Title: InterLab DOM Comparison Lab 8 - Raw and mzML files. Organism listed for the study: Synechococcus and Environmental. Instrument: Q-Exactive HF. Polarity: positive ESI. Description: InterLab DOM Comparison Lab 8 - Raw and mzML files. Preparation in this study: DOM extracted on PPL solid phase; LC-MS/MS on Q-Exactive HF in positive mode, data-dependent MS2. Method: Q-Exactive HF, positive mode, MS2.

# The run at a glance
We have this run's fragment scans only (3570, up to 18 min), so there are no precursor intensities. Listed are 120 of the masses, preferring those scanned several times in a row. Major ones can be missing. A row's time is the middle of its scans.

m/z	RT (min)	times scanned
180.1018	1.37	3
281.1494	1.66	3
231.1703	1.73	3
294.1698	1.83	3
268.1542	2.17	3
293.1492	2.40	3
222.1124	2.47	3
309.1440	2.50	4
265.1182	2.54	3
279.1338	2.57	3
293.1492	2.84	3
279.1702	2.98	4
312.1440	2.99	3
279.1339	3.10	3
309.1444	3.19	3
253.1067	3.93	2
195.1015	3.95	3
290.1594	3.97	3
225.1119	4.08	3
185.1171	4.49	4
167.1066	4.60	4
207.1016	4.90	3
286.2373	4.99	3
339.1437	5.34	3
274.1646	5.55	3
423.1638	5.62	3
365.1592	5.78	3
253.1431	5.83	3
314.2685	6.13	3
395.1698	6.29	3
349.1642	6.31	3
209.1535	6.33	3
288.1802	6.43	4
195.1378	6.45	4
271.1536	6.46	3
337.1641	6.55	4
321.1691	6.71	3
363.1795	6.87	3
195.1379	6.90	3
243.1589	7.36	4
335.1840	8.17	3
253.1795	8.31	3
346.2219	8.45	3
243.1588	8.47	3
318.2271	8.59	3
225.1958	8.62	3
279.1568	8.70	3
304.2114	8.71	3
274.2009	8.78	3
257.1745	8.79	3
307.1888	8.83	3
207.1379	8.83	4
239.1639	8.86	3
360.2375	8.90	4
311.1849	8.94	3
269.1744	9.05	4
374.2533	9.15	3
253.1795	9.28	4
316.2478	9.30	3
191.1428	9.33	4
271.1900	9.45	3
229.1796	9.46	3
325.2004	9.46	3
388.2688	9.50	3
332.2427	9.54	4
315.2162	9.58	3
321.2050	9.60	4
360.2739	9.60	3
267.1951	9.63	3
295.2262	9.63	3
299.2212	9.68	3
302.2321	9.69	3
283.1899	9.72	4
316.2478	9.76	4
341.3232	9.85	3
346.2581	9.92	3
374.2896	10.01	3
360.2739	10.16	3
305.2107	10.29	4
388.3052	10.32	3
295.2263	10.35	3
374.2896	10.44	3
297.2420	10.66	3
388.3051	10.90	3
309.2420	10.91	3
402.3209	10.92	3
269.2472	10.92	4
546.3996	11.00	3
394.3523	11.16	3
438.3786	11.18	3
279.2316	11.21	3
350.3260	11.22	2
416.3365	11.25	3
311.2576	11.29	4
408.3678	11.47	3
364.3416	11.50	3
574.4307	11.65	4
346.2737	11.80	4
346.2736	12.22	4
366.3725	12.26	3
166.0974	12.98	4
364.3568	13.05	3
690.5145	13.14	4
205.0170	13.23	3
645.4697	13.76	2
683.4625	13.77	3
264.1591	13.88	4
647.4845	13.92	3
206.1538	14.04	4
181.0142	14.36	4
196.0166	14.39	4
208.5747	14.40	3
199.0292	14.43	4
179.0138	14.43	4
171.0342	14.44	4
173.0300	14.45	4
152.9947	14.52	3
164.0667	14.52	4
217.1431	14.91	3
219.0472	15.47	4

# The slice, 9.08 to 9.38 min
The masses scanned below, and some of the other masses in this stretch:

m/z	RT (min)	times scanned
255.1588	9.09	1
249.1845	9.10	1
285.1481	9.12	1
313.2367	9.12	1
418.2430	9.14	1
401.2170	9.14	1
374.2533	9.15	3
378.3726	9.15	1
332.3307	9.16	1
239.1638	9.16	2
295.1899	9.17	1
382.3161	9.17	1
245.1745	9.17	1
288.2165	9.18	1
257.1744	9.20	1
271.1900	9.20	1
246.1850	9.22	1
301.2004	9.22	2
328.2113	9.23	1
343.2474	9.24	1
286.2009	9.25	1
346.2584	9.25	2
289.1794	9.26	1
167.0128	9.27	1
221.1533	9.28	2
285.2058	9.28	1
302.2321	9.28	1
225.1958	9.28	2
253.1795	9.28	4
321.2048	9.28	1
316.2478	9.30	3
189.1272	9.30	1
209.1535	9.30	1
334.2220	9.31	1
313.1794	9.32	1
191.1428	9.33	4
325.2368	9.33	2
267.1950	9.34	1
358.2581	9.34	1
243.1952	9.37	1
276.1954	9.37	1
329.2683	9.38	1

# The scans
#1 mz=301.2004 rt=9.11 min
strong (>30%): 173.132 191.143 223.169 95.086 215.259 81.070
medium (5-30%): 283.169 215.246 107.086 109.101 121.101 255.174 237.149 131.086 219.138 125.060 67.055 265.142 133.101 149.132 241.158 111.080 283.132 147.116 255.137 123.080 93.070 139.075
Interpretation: Ion C16H29O5+, likely [M+H]+ of C16H28O5; structure open.
Fragment ions: 67.055 C5H7+; 81.070 C6H9+; 93.070 C7H9+; 95.086 C7H11+; 107.086 C8H11+; 109.101 C8H13+; 111.080 C7H11O+; 121.101 C9H13+; 123.080 C8H11O+; 125.060 C7H9O2+; 131.086 C10H11+; 133.101 C10H13+; 139.075 C8H11O2+; 147.116 C11H15+; 149.132 C11H17+; 173.132 C13H17+; 191.143 C13H19O+; 219.138 C14H19O2+; 223.169 C14H23O2+; 237.149 C14H21O3+

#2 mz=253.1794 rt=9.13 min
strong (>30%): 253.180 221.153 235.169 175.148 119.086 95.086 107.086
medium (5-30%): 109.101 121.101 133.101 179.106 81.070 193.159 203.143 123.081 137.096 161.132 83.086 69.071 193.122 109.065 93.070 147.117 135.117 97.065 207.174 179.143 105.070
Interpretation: The ion is C15H25O3+.
Fragment ions: 69.071 C5H9+; 81.070 C6H9+; 83.086 C6H11+; 93.070 C7H9+; 95.086 C7H11+; 97.065 C6H9O+; 105.070 C8H9+; 107.086 C8H11+; 109.065 C7H9O+; 109.101 C8H13+; 119.086 C9H11+; 121.101 C9H13+; 123.081 C8H11O+; 133.101 C10H13+; 135.117 C10H15+; 137.096 C9H13O+; 147.117 C11H15+; 161.132 C12H17+; 175.148 C13H19+; 179.106 C11H15O2+; 179.143 C12H19O+; 193.122 C12H17O2+; 193.159 C13H21O+; 203.143 C14H19O+; 207.174 C14H23O+; 221.153 C14H21O2+; 235.169 C15H23O2+; 253.180 C15H25O3+ precursor

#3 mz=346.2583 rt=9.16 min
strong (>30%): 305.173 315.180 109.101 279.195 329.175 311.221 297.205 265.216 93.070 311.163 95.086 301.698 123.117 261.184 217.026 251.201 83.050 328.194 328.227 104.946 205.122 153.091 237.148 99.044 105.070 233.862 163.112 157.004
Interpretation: The ion is C18H36NO5+. A better scan would help confirm this.

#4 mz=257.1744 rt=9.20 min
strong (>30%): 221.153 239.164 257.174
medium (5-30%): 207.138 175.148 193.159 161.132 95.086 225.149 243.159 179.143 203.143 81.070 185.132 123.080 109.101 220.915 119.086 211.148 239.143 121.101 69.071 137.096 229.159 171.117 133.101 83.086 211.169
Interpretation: The ion is C14H25O4+.
Fragment ions: 69.071 C5H9+; 81.070 C6H9+; 83.086 C6H11+; 95.086 C7H11+; 109.101 C8H13+; 119.086 C9H11+; 121.101 C9H13+; 123.080 C8H11O+; 133.101 C10H13+; 137.096 C9H13O+; 161.132 C12H17+; 171.117 C13H15+; 175.148 C13H19+; 179.143 C12H19O+; 185.132 C14H17+; 193.159 C13H21O+; 203.143 C14H19O+; 207.138 C13H19O2+; 211.169 C13H23O2+; 221.153 C14H21O2+; 225.149 C13H21O3+; 239.164 C14H23O3+; 243.159 C13H23O4+; 257.174 C14H25O4+ precursor

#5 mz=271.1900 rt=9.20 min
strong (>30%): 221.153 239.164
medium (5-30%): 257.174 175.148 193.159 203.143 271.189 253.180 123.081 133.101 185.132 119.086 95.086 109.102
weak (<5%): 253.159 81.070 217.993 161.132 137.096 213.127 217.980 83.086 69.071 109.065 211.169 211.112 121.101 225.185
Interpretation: The ion is C15H27O4+.
Fragment ions: 81.070 C6H9+; 95.086 C7H11+; 109.102 C8H13+; 119.086 C9H11+; 123.081 C8H11O+; 133.101 C10H13+; 137.096 C9H13O+; 161.132 C12H17+; 175.148 C13H19+; 185.132 C14H17+; 193.159 C13H21O+; 203.143 C14H19O+; 221.153 C14H21O2+; 239.164 C14H23O3+; 253.180 C15H25O3+; 257.174 C14H25O4+; 271.189 C15H27O4+ precursor

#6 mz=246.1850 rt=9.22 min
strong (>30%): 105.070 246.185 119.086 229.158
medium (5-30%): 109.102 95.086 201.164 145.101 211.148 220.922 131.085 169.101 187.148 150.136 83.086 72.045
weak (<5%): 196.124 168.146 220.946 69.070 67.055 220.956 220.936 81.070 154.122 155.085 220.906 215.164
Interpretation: The ion is C16H24NO+.
Fragment ions: 72.045 C3H6NO+; 83.086 C6H11+; 95.086 C7H11+; 105.070 C8H9+; 109.102 C8H13+; 119.086 C9H11+; 131.085 C10H11+; 145.101 C11H13+; 169.101 C13H13+; 187.148 C14H19+; 201.164 C15H21+; 211.148 C16H19+; 229.158 C16H21O+; 246.185 C16H24NO+ precursor

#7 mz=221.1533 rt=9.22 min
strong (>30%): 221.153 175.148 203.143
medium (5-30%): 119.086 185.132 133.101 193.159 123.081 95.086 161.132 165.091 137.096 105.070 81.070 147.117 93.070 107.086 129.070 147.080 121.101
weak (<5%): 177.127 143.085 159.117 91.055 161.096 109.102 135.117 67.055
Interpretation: The ion is C14H21O2+.
Fragment ions: 67.055 C5H7+; 81.070 C6H9+; 91.055 C7H7+; 93.070 C7H9+; 95.086 C7H11+; 105.070 C8H9+; 107.086 C8H11+; 109.102 C8H13+; 119.086 C9H11+; 121.101 C9H13+; 123.081 C8H11O+; 133.101 C10H13+; 135.117 C10H15+; 137.096 C9H13O+; 143.085 C11H11+; 147.080 C10H11O+; 147.117 C11H15+; 159.117 C12H15+; 161.096 C11H13O+; 161.132 C12H17+; 165.091 C10H13O2+; 175.148 C13H19+; 177.127 C12H17O+; 185.132 C14H17+; 193.159 C13H21O+; 203.143 C14H19O+; 221.153 C14H21O2+ precursor

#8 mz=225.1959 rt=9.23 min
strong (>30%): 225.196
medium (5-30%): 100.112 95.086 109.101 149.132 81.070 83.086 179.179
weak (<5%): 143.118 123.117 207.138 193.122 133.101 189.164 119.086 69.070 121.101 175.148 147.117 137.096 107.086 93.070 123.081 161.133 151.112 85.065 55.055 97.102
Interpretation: [M+H]+ of C13H24N2O; best candidate, uncertain: Dicyclohexylurea, O=C(NC1CCCCC1)NC1CCCCC1.
Possible structures for C13H24N2O [M+H]+ (probability): Dicyclohexylurea, O=C(NC1CCCCC1)NC1CCCCC1, p=0.61; not listed, p=0.39
Fragment ions: 55.055 C4H7+; 69.070 C5H9+; 81.070 C6H9+; 83.086 C6H11+; 85.065 C5H9O+; 93.070 C7H9+; 95.086 C7H11+; 97.102 C7H13+; 100.112 C6H14N+; 107.086 C8H11+; 109.101 C8H13+; 119.086 C9H11+; 121.101 C9H13+; 123.081 C8H11O+; 123.117 C9H15+; 133.101 C10H13+; 137.096 C9H13O+; 143.118 C7H15N2O+; 147.117 C11H15+; 149.132 C11H17+; 151.112 C10H15O+; 161.133 C12H17+; 225.196 C13H25N2O+ precursor

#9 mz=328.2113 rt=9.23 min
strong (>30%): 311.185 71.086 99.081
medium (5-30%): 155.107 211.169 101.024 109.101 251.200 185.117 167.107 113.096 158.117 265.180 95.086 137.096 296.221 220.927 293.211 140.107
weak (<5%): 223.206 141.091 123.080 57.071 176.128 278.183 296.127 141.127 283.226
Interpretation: Ion C17H30NO5+, likely [M+NH4]+ of C17H26O5; structure open.
Fragment ions: 71.086 C5H11+; 95.086 C7H11+; 99.081 C6H11O+; 101.024 C4H5O3+; 109.101 C8H13+; 113.096 C7H13O+; 123.080 C8H11O+; 137.096 C9H13O+; 141.091 C8H13O2+; 155.107 C9H15O2+; 158.117 C8H16NO2+; 167.107 C10H15O2+; 185.117 C10H17O3+; 211.169 C13H23O2+; 223.206 C15H27O+; 251.200 C16H27O2+; 265.180 C16H25O3+; 311.185 C17H27O5+

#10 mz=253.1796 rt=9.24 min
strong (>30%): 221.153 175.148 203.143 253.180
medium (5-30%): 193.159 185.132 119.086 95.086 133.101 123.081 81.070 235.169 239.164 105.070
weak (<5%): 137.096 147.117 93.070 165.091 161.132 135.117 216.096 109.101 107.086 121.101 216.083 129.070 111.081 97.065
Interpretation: The ion is C15H25O3+.
Fragment ions: 81.070 C6H9+; 93.070 C7H9+; 95.086 C7H11+; 105.070 C8H9+; 119.086 C9H11+; 123.081 C8H11O+; 133.101 C10H13+; 137.096 C9H13O+; 147.117 C11H15+; 175.148 C13H19+; 185.132 C14H17+; 193.159 C13H21O+; 203.143 C14H19O+; 221.153 C14H21O2+; 235.169 C15H23O2+; 239.164 C14H23O3+; 253.180 C15H25O3+ precursor

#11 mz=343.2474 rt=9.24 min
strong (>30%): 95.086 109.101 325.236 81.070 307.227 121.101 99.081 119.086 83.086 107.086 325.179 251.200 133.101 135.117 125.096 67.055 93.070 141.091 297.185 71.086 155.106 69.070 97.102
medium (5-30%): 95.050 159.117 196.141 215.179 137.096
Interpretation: Ion C19H35O5+, likely [M+H]+ of C19H34O5; structure open.
Fragment ions: 67.055 C5H7+; 69.070 C5H9+; 71.086 C5H11+; 81.070 C6H9+; 83.086 C6H11+; 93.070 C7H9+; 95.050 C6H7O+; 95.086 C7H11+; 97.102 C7H13+; 99.081 C6H11O+; 107.086 C8H11+; 109.101 C8H13+; 119.086 C9H11+; 121.101 C9H13+; 125.096 C8H13O+; 133.101 C10H13+; 135.117 C10H15+; 137.096 C9H13O+; 141.091 C8H13O2+; 155.106 C9H15O2+; 159.117 C12H15+; 215.179 C16H23+; 251.200 C16H27O2+; 307.227 C19H31O3+

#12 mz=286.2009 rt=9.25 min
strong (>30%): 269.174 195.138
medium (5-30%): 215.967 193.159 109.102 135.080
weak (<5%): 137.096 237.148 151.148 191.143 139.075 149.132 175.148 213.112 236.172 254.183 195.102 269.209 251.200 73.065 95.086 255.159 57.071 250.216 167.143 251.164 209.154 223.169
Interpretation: The ion is C15H28NO4+.
Fragment ions: 109.102 C8H13+; 135.080 C9H11O+; 137.096 C9H13O+; 151.148 C11H19+; 191.143 C13H19O+; 193.159 C13H21O+; 195.138 C12H19O2+; 237.148 C14H21O3+; 269.174 C15H25O4+

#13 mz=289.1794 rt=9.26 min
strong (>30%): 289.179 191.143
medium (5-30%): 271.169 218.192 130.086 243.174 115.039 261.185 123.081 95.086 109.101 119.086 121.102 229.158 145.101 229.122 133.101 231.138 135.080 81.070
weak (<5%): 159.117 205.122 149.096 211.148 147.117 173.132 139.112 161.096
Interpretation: The ion is C18H25O3+.
Fragment ions: 81.070 C6H9+; 95.086 C7H11+; 109.101 C8H13+; 115.039 C5H7O3+; 119.086 C9H11+; 121.102 C9H13+; 123.081 C8H11O+; 133.101 C10H13+; 135.080 C9H11O+; 139.112 C9H15O+; 145.101 C11H13+; 147.117 C11H15+; 149.096 C10H13O+; 159.117 C12H15+; 161.096 C11H13O+; 173.132 C13H17+; 191.143 C13H19O+; 205.122 C13H17O2+; 211.148 C16H19+; 229.122 C15H17O2+; 229.158 C16H21O+; 231.138 C15H19O2+; 243.174 C17H23O+; 261.185 C17H25O2+; 271.169 C18H23O2+; 289.179 C18H25O3+ precursor

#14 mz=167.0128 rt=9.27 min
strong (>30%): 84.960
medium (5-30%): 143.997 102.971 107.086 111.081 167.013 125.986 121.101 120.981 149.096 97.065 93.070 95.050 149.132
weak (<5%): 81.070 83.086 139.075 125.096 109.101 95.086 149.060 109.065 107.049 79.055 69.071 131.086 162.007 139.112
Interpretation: Probably not a sample metabolite as such: calcium adduct ion, CaC5H7N2O2+.

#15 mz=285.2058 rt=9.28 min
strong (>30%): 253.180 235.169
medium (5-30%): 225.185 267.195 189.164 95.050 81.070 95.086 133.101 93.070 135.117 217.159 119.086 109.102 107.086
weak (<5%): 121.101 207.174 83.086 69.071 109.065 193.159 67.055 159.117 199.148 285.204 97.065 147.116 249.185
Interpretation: Ion C16H29O4+, likely [M+H]+ of C16H28O4; structure open.
Fragment ions: 81.070 C6H9+; 93.070 C7H9+; 95.050 C6H7O+; 95.086 C7H11+; 107.086 C8H11+; 109.102 C8H13+; 119.086 C9H11+; 121.101 C9H13+; 133.101 C10H13+; 135.117 C10H15+; 189.164 C14H21+; 207.174 C14H23O+; 217.159 C15H21O+; 225.185 C14H25O2+; 235.169 C15H23O2+; 253.180 C15H25O3+; 267.195 C16H27O3+; 285.204 C16H29O4+ precursor

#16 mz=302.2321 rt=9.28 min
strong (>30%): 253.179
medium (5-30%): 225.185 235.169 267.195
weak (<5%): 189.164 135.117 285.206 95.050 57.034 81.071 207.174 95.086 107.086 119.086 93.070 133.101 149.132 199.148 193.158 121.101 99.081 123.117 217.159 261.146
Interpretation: Appears at about the same time as scan 15, and the two masses fit one molecule, C16H28O4, as [M+H]+ there and [M+NH4]+ here. The ion is then C16H32NO4+.
Fragment ions: 135.117 C10H15+; 189.164 C14H21+; 225.185 C14H25O2+; 235.169 C15H23O2+; 253.179 C15H25O3+; 267.195 C16H27O3+

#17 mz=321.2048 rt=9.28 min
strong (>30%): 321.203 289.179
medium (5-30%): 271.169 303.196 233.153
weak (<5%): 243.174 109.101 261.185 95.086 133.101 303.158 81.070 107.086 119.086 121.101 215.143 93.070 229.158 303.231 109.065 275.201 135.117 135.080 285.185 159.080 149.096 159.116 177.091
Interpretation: Formula candidates: C19H29O4+, score 0.85. Assuming C19H29O4+: assigned product ions: 303.196 C19H27O3+, 289.179 C18H25O3+, 285.185 C19H25O2+, 275.201 C18H27O2+, 271.169 C18H23O2+, 261.185 C17H25O2+, 243.174 C17H23O+, 233.153 C15H21O2+, 229.158 C16H21O+, 215.143 C15H19O+, 177.091 C11H13O2+, 159.116 C12H15+, 159.080 C11H11O+, 149.096 C10H13O+, 135.117 C10H15+, 135.080 C9H11O+, 133.101 C10H13+, 121.101 C9H13+, 119.086 C9H11+, 109.101 C8H13+, 109.065 C7H9O+, 107.086 C8H11+, 95.086 C7H11+, 93.070 C7H9+, 81.070 C6H9+. Losses from the precursor: H2O to 303.196, CH4O to 289.179, C2H4O2 to 261.185.

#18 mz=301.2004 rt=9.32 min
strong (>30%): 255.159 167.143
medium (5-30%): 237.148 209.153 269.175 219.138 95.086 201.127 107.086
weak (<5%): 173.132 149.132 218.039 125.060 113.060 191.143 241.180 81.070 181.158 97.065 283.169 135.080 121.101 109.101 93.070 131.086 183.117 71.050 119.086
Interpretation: Ion C16H29O5+, likely [M+H]+ of C16H28O5; structure open.
Fragment ions: 81.070 C6H9+; 95.086 C7H11+; 107.086 C8H11+; 113.060 C6H9O2+; 125.060 C7H9O2+; 149.132 C11H17+; 167.143 C11H19O+; 173.132 C13H17+; 191.143 C13H19O+; 201.127 C14H17O+; 209.153 C13H21O2+; 219.138 C14H19O2+; 237.148 C14H21O3+; 241.180 C14H25O3+; 255.159 C14H23O4+; 269.175 C15H25O4+

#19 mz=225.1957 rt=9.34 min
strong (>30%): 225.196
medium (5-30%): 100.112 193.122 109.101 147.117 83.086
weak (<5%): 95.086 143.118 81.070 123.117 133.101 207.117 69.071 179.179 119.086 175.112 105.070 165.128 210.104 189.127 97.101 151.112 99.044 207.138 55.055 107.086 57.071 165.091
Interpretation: Ion C13H25N2O+, likely [M+H]+ of C13H24N2O; structure open.
Possible structures for C13H24N2O [M+H]+ (probability): Dicyclohexylurea, O=C(NC1CCCCC1)NC1CCCCC1, p=0.10; not listed, p=0.90
Fragment ions: 55.055 C4H7+; 57.071 C4H9+; 69.071 C5H9+; 81.070 C6H9+; 83.086 C6H11+; 95.086 C7H11+; 97.101 C7H13+; 100.112 C6H14N+; 105.070 C8H9+; 107.086 C8H11+; 109.101 C8H13+; 119.086 C9H11+; 123.117 C9H15+; 133.101 C10H13+; 143.118 C7H15N2O+; 147.117 C11H15+; 151.112 C10H15O+; 165.128 C11H17O+; 225.196 C13H25N2O+ precursor

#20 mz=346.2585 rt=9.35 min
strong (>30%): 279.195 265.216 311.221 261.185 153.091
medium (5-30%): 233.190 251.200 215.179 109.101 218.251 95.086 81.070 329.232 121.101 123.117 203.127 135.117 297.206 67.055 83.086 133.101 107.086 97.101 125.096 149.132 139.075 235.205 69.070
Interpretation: The ion is C18H36NO5+.
Fragment ions: 67.055 C5H7+; 69.070 C5H9+; 81.070 C6H9+; 83.086 C6H11+; 95.086 C7H11+; 97.101 C7H13+; 107.086 C8H11+; 109.101 C8H13+; 121.101 C9H13+; 123.117 C9H15+; 125.096 C8H13O+; 133.101 C10H13+; 135.117 C10H15+; 139.075 C8H11O2+; 149.132 C11H17+; 153.091 C9H13O2+; 203.127 C10H19O4+; 215.179 C16H23+; 233.190 C16H25O+; 235.205 C16H27O+; 251.200 C16H27O2+; 261.185 C17H25O2+; 265.216 C17H29O2+; 279.195 C17H27O3+; 297.206 C17H29O4+; 311.221 C18H31O4+; 329.232 C18H33O5+

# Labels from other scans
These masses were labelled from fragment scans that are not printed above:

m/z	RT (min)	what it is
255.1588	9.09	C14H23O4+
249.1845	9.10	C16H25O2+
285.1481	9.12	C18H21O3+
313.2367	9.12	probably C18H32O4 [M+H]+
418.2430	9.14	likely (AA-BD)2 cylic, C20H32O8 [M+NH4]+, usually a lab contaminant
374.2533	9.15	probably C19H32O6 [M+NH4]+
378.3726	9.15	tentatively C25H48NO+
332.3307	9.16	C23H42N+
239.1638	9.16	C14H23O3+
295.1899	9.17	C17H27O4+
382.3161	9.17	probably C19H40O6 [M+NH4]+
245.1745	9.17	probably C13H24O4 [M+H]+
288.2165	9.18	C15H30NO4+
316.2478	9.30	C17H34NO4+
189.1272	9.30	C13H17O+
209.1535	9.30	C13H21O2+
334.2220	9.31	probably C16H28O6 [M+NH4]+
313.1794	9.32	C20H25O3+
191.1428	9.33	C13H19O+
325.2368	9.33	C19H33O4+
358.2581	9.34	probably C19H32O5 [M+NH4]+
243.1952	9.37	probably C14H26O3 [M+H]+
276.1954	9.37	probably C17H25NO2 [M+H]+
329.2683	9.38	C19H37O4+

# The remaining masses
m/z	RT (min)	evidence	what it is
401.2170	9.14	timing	probably [M+H]+ of the molecule that gives 418.2430 (likely (AA-BD)2 cylic), usually a lab contaminant
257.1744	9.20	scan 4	C14H25O4+
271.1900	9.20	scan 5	C15H27O4+
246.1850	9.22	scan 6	C16H24NO+
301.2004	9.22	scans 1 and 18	probably C16H28O5 [M+H]+
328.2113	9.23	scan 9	probably C17H26O5 [M+NH4]+
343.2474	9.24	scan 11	probably C19H34O5 [M+H]+
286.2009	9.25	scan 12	C15H28NO4+
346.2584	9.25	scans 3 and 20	probably C18H36NO5+
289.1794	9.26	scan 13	C18H25O3+
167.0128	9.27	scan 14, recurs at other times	probably a calcium adduct ion (perhaps background, or a peak's tail)
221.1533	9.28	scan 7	C14H21O2+
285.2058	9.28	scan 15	probably C16H28O4 [M+H]+
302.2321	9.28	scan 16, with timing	probably [M+NH4]+ of the molecule that gives 285.2058 (C16H28O4)
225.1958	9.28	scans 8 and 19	tentatively Dicyclohexylurea, C13H24N2O [M+H]+, usually a lab contaminant
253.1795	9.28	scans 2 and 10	C15H25O3+
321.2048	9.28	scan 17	unknown
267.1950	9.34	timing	probably [M+H-H2O]+ of the molecule that gives 285.2058 (C16H28O4)

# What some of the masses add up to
- At 9.14 min, 2 masses probably come from one molecule, likely (AA-BD)2 cylic (C20H32O8), usually a lab contaminant: 418.2430 [M+NH4]+ and 401.2170 [M+H]+.
- At 9.28 min, 3 masses probably come from one molecule, C16H28O4: 285.2058 [M+H]+, 302.2321 [M+NH4]+ and 267.1950 [M+H-H2O]+.